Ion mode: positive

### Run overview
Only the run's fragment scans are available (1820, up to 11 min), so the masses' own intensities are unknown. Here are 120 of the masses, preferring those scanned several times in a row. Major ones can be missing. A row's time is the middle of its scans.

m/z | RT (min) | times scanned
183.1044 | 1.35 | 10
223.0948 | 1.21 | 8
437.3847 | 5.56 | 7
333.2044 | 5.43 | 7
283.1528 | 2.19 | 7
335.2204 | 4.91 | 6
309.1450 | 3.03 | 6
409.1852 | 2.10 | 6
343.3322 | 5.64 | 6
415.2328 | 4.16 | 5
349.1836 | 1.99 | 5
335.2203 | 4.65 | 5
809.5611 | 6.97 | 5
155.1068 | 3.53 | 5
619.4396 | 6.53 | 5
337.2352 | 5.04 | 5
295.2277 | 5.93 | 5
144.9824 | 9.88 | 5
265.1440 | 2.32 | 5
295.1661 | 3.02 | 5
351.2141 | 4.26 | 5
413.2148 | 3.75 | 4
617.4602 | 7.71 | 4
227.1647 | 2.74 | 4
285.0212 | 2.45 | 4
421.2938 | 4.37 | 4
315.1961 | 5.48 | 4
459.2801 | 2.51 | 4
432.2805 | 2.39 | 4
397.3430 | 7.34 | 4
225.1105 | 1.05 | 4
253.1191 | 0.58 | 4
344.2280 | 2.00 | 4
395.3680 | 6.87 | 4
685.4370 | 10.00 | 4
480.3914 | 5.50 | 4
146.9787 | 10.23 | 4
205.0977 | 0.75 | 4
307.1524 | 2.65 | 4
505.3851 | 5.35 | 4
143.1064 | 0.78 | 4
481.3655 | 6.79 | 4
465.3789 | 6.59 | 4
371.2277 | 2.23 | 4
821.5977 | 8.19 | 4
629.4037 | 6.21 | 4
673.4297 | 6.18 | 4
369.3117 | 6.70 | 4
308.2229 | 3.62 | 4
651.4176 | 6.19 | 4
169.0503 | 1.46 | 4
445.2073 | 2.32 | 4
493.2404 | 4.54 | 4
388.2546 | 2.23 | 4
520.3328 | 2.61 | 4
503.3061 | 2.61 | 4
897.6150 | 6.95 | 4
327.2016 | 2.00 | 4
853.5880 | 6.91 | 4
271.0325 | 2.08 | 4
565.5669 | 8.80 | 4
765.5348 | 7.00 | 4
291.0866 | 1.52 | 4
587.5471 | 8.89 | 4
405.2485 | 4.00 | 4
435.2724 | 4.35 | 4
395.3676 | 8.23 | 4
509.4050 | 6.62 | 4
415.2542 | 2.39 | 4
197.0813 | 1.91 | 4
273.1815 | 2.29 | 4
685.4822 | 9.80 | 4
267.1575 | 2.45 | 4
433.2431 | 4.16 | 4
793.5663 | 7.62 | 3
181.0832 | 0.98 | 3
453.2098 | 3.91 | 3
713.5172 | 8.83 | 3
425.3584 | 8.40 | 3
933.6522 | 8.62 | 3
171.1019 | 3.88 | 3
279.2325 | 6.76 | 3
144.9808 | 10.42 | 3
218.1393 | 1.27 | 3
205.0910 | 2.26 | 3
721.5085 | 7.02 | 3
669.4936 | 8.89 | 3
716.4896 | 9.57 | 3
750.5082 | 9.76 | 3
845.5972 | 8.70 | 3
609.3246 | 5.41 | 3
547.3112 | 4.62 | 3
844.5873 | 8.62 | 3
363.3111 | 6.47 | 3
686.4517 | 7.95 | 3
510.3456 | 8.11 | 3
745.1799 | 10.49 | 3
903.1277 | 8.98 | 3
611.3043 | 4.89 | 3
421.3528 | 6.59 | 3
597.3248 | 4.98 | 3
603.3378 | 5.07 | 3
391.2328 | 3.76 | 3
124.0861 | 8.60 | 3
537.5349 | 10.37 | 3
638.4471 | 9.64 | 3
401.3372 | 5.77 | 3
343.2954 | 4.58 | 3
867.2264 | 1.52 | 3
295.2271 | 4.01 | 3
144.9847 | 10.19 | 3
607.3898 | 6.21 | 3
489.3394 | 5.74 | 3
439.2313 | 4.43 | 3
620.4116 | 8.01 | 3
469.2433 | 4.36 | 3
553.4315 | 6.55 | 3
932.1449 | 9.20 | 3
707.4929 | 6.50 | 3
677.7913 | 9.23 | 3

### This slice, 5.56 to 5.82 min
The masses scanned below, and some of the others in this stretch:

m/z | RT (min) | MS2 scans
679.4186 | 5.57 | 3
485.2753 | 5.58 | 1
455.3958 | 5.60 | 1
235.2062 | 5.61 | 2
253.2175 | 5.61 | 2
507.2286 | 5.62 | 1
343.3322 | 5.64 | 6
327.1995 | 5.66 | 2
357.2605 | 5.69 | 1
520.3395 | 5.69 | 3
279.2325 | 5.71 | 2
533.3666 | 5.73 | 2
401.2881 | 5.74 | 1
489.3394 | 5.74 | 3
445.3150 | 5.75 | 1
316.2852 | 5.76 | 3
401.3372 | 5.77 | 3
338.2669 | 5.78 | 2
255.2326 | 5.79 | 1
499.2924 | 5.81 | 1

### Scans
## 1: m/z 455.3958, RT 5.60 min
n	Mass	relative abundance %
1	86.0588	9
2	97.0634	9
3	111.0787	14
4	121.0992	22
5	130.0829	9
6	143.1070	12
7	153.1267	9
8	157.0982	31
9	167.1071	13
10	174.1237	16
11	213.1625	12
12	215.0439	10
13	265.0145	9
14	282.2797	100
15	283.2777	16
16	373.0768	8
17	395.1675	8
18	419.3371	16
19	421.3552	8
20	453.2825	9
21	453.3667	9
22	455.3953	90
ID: By mass alone: 174.1237 C7H16N3O2+, 143.1070 C8H15O2+.

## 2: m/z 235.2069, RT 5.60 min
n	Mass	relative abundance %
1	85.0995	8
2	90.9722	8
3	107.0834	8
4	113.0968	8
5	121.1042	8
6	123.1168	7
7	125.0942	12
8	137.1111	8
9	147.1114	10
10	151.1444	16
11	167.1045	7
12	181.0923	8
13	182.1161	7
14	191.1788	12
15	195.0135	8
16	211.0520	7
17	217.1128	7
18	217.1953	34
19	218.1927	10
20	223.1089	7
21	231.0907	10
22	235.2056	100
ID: By mass alone: 123.1168 C9H15+, 113.0968 C7H13O+.

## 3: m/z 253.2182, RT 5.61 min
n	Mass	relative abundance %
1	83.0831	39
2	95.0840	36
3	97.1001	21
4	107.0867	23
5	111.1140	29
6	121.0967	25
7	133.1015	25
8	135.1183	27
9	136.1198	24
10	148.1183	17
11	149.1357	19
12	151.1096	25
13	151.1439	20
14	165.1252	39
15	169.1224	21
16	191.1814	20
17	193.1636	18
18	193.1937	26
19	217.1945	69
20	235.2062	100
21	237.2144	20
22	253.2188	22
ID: By mass alone: 169.1224 C10H17O2+.

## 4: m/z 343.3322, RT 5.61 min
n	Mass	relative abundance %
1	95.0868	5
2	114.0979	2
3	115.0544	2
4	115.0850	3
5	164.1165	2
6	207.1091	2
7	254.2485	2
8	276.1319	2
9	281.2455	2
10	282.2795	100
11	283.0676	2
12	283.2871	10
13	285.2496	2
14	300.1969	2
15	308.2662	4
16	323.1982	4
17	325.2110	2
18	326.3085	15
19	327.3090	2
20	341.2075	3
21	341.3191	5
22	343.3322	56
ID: Likely formula C20H42N2O2 ([M+H]+, ion C20H43N2O2+). This scan alone may not settle the call.
Structure candidates for C20H42N2O2 [M+H]+, most likely first: N-[2-(2-hydroxyethylamino)ethyl]hexadecanamide, CCCCCCCCCCCCCCCC(=O)NCCNCCO, p=0.16 | N-(2-aminoethyl)-12-hydroxyoctadecanamide, CCCCCCC(O)CCCCCCCCCCC(=O)NCCN, p=0.04 | 2-(hexadecanoylamino)-N,N-dimethylethanamine oxide, CCCCCCCCCCCCCCCC(=O)NCC[N+](C)(C)[O-], p=0.04 | N-dodecyl-6-(2-hydroxyethylamino)hexanamide, CCCCCCCCCCCCNC(=O)CCCCCNCCO, p=0.03 | none of these, p=0.73
Peaks: m/z 343.3322 precursor | m/z 282.2795 C18H36NO+

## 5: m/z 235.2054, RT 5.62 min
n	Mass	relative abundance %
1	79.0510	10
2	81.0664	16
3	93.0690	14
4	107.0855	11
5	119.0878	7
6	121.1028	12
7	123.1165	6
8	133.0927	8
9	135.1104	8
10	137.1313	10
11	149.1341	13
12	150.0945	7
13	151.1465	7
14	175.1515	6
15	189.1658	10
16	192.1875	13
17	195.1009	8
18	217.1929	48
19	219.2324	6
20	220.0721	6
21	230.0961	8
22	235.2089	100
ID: By mass alone: 123.1165 C9H15+, 107.0855 C8H11+.

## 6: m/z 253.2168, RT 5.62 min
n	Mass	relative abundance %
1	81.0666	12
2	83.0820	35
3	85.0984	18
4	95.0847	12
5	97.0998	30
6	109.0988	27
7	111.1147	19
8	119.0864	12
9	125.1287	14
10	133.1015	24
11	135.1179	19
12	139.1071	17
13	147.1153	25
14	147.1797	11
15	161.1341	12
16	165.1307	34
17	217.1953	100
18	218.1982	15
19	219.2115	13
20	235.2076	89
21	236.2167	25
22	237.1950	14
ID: Ion formula C16H29O2+; adduct and structure open.

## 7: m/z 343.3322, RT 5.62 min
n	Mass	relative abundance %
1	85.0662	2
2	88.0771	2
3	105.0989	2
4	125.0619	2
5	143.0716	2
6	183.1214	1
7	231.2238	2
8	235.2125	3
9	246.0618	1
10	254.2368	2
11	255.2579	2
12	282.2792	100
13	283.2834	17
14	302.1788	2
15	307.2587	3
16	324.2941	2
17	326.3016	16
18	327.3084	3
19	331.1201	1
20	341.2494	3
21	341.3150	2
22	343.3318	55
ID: Likely formula C20H42N2O2 ([M+H]+, ion C20H43N2O2+). This scan alone may not settle the call.
Peaks: m/z 343.3318 precursor | m/z 282.2792 C18H36NO+

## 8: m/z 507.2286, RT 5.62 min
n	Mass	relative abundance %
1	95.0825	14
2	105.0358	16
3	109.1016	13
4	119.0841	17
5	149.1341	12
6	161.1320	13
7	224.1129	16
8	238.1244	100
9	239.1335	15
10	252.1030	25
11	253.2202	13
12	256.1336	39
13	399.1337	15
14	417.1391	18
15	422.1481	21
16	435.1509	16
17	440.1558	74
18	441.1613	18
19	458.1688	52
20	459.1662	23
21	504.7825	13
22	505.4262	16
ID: Tentative composition C32H31N2O4+.

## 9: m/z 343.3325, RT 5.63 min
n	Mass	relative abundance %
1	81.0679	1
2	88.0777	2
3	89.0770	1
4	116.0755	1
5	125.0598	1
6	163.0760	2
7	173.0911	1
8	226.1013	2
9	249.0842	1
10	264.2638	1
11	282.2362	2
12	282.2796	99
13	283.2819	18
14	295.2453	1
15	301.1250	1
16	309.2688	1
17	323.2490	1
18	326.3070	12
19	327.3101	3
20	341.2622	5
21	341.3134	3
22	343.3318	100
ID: Ion formula C20H43N2O2+; adduct and structure open. This scan alone may not settle the call.
Peaks: m/z 343.3318 precursor | m/z 326.3070 C20H40NO2+ | m/z 282.2796 C18H36NO+

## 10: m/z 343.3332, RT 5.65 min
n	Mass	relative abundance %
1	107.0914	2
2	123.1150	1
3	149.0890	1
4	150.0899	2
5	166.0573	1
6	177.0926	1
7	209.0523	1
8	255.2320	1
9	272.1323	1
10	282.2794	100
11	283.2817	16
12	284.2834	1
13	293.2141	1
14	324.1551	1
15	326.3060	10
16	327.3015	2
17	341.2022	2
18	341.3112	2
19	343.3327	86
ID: Ion formula C20H43N2O2+; adduct and structure open. This scan alone may not settle the call.
Peaks: m/z 343.3327 precursor | m/z 326.3060 C20H40NO2+ | m/z 282.2794 C18H36NO+

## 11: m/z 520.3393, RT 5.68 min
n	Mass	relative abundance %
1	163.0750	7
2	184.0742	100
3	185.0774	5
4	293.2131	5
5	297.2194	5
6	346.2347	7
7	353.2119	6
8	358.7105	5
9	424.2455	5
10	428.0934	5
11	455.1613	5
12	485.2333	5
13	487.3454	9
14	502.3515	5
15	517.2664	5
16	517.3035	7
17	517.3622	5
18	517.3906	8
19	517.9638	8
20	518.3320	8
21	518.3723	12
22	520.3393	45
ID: A weak lead: LPC 18:2, C26H50NO7P, [M+H]+.
Peaks: m/z 520.3393 precursor | m/z 424.2455 C19H39NO7P+ | m/z 297.2194 C14H34O4P+ | m/z 184.0742 C5H15NO4P+ | m/z 163.0750 C10H11O2+

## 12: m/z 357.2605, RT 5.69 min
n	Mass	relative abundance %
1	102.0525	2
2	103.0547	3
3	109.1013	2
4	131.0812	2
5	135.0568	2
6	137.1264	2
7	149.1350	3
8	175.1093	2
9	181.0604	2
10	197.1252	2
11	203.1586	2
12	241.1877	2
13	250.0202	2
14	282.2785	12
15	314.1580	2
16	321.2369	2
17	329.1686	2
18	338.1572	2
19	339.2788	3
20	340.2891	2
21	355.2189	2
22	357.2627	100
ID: Ion formula C18H38NaO5+; adduct and structure open. This ion alone may not settle the call.

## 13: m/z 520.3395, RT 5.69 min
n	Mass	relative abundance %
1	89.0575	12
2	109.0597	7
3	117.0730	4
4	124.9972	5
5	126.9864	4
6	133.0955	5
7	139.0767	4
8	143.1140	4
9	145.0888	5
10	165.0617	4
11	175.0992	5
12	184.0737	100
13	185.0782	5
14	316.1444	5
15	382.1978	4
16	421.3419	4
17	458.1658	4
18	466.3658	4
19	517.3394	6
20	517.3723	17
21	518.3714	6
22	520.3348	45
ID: Probably LPC 18:2, C26H50NO7P, as [M+H]+.
Peaks: m/z 520.3348 precursor | m/z 184.0737 C5H15NO4P+

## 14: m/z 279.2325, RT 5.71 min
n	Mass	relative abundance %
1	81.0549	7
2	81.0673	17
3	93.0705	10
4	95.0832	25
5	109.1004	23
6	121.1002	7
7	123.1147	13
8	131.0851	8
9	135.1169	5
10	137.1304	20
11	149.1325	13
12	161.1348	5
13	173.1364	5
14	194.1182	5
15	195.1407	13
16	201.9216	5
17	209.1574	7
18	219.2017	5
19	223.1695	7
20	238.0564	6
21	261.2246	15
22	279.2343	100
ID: Losses from the precursor: C4H8 to 223.1695. By mass alone: 149.1325 C11H17+, 135.1169 C10H15+, 93.0705 C7H9+.

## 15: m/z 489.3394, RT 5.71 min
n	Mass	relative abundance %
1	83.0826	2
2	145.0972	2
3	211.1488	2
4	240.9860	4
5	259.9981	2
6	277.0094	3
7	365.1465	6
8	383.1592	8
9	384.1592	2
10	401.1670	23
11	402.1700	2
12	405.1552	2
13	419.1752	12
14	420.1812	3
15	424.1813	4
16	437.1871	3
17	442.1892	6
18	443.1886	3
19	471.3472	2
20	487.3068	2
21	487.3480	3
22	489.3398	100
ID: Ion formula C24H50NaO8+; adduct and structure open. This ion alone may not settle the call.

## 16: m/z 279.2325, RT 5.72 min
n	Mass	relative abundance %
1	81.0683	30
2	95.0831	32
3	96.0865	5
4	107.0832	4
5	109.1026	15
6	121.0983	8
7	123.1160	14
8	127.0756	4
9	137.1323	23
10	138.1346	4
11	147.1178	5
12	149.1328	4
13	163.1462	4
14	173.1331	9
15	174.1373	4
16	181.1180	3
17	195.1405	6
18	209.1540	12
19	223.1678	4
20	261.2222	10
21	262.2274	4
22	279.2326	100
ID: Ion formula C18H31O2+; adduct and structure open. This scan alone may not settle the call.

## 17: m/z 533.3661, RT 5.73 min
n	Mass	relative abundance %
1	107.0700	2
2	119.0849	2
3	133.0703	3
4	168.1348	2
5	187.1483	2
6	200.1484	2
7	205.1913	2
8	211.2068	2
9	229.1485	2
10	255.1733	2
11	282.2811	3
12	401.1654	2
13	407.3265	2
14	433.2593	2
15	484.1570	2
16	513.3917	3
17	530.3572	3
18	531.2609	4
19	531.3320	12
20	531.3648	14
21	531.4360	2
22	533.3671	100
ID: Tentative composition C26H54NaO9+. This ion alone may not settle the call.

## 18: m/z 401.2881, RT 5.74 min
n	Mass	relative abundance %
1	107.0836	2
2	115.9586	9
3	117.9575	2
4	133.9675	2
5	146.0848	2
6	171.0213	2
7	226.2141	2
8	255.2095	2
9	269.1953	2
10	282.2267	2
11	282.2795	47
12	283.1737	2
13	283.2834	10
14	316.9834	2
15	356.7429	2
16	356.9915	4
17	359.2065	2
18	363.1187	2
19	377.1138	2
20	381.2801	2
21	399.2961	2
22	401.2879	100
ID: Tentative composition C20H42NaO6+. This ion alone may not settle the call.

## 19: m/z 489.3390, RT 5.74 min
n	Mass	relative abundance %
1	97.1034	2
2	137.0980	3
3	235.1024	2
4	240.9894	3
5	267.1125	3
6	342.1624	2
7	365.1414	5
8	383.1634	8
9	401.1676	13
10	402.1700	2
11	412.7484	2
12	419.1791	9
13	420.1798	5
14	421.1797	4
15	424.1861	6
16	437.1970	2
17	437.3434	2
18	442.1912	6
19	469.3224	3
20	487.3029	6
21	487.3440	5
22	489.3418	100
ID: Ion formula C24H50NaO8+; adduct and structure open. This ion alone may not settle the call.

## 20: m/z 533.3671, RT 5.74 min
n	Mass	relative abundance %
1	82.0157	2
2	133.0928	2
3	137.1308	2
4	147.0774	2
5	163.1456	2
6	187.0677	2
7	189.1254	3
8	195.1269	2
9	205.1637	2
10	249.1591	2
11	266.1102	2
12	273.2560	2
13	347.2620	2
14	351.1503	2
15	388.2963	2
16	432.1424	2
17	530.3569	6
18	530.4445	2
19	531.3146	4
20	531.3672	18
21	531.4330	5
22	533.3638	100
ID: Tentative composition C26H54NaO9+. This ion alone may not settle the call.

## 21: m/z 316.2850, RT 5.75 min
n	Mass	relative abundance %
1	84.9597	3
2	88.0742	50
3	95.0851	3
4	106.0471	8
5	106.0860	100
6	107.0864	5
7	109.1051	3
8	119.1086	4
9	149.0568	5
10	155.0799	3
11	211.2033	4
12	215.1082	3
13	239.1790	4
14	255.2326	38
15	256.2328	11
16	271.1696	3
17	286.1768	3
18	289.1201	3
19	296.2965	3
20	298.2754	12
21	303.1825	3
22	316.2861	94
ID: Likely formula C18H37NO3 ([M+H]+, ion C18H38NO3+). This scan alone may not settle the call.
Structure candidates for C18H37NO3 [M+H]+, most likely first: N,N-bis(2-hydroxyethyl)tetradecanamide, CCCCCCCCCCCCCC(=O)N(CCO)CCO, p=0.13 | none of these, p=0.87
Peaks: m/z 316.2861 precursor | m/z 298.2754 C18H36NO2+ | m/z 255.2326 C16H31O2+ | m/z 106.0860 C4H12NO2+

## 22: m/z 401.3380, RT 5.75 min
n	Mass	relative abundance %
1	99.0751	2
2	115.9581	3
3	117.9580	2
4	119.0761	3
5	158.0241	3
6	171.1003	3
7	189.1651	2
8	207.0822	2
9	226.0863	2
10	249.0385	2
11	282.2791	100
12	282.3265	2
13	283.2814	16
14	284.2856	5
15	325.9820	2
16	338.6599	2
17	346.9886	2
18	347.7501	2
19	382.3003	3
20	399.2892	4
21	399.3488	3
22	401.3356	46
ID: Tentatively CCCCCCCCCCCCCCCC(=O)NCCN(CCO)CC(=O)O or a related isomer (C22H44N2O4, [M+H]+). Likely class: Carboxylic acids and derivatives. This scan alone may not settle the call.
Peaks: m/z 401.3356 precursor | m/z 282.2791 C18H36NO+

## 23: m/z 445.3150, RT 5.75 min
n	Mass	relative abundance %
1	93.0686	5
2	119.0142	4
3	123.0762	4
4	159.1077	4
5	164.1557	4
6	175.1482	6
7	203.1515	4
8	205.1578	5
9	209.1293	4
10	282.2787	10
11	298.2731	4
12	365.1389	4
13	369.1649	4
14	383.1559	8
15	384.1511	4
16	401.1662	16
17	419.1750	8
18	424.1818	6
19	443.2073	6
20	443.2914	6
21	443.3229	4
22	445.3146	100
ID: No confident match or formula.

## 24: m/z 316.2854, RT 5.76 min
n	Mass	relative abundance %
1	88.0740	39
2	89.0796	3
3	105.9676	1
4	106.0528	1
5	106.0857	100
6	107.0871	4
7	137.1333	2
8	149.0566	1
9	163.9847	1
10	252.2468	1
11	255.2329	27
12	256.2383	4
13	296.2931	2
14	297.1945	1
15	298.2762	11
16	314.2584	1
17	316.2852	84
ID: Likely formula C18H37NO3 ([M+H]+, ion C18H38NO3+). This scan alone may not settle the call.
Structure candidates for C18H37NO3 [M+H]+, most likely first: N,N-bis(2-hydroxyethyl)tetradecanamide, CCCCCCCCCCCCCC(=O)N(CCO)CCO, p=0.25 | none of these, p=0.75
Peaks: m/z 316.2852 precursor | m/z 255.2329 C16H31O2+ | m/z 106.0857 C4H12NO2+

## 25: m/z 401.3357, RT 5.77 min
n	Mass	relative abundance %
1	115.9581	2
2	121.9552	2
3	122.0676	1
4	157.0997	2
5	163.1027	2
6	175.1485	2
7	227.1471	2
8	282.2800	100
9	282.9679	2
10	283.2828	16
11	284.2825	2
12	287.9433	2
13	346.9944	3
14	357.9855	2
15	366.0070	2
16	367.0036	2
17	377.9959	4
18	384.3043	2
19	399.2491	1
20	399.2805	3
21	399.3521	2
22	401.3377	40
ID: Tentatively CCCCCCCCCCCCCCCC(=O)NCCN(CCO)CC(=O)O or a related isomer (C22H44N2O4, [M+H]+). Likely class: Carboxylic acids and derivatives. This scan alone may not settle the call.
Peaks: m/z 401.3377 precursor | m/z 282.2800 C18H36NO+

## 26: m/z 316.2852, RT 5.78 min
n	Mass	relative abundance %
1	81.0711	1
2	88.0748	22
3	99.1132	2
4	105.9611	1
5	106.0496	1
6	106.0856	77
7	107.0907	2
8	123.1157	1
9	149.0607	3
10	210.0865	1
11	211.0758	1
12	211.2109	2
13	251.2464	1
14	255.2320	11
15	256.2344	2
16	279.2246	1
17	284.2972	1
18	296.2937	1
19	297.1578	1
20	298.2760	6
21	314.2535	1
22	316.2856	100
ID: Tentatively N,N-bis(2-hydroxyethyl)tetradecanamide, CCCCCCCCCCCCCC(=O)N(CCO)CCO or a related isomer (C18H37NO3, [M+H]+). This scan alone may not settle the call.
Peaks: m/z 316.2856 precursor | m/z 255.2320 C16H31O2+ | m/z 106.0856 C4H12NO2+ | m/z 88.0748 C4H10NO+

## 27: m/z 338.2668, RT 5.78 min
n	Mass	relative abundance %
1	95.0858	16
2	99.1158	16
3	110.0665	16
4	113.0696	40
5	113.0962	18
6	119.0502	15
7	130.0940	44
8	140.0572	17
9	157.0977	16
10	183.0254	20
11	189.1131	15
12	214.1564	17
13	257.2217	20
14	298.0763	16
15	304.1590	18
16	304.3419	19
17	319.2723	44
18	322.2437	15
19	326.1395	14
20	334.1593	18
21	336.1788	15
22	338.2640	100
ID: Appears at about the same time as scan 26, and the two masses fit one molecule, C18H37NO3, as [M+H]+ there and [M+Na]+ here. Without that clue: By mass alone: 113.0962 C7H13O+, 95.0858 C7H11+.

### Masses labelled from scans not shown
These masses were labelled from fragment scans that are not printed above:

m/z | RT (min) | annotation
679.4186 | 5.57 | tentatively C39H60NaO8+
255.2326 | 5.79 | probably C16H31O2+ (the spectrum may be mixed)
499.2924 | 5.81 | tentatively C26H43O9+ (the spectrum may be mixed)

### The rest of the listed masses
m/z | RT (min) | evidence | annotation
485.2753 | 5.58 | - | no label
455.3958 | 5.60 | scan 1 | no label
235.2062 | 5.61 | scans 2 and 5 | no label
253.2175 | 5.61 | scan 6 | probably C16H29O2+
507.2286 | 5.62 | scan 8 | tentatively C32H31N2O4+
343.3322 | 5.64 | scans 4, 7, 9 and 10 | probably C20H42N2O2 [M+H]+
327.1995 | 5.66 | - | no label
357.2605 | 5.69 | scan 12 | probably C18H38NaO5+, in a PEG-type series, so probably a contaminant
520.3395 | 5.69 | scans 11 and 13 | likely LPC 18:2, C26H50NO7P [M+H]+
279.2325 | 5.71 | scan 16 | probably C18H31O2+
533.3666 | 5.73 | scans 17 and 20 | tentatively C26H54NaO9+, in a PEG-type series, so probably a contaminant
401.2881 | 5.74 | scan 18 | tentatively C20H42NaO6+, in a PEG-type series, so probably a contaminant
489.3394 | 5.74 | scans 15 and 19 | probably C24H50NaO8+, in a PEG-type series, so probably a contaminant
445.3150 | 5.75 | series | likely an ethoxylated polymer, in a series 44.026 Da apart in neutral mass
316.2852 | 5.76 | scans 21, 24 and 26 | tentatively N,N-bis(2-hydroxyethyl)tetradecanamide or an isomer, C18H37NO3 [M+H]+, usually a lab contaminant
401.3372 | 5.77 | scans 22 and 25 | tentatively CCCCCCCCCCCCCCCC(=O)NCCN(CCO)CC(=O)O or an isomer, C22H44N2O4 [M+H]+, usually a lab contaminant
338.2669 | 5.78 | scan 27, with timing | probably [M+Na]+ of the molecule that gives 316.2852 (tentatively N,N-bis(2-hydroxyethyl)tetradecanamide or an isomer), usually a lab contaminant

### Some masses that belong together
- At 5.76 min, 2 masses probably come from one molecule, tentatively N,N-bis(2-hydroxyethyl)tetradecanamide or an isomer (C18H37NO3), usually a lab contaminant: 316.2852 [M+H]+ and 338.2669 [M+Na]+.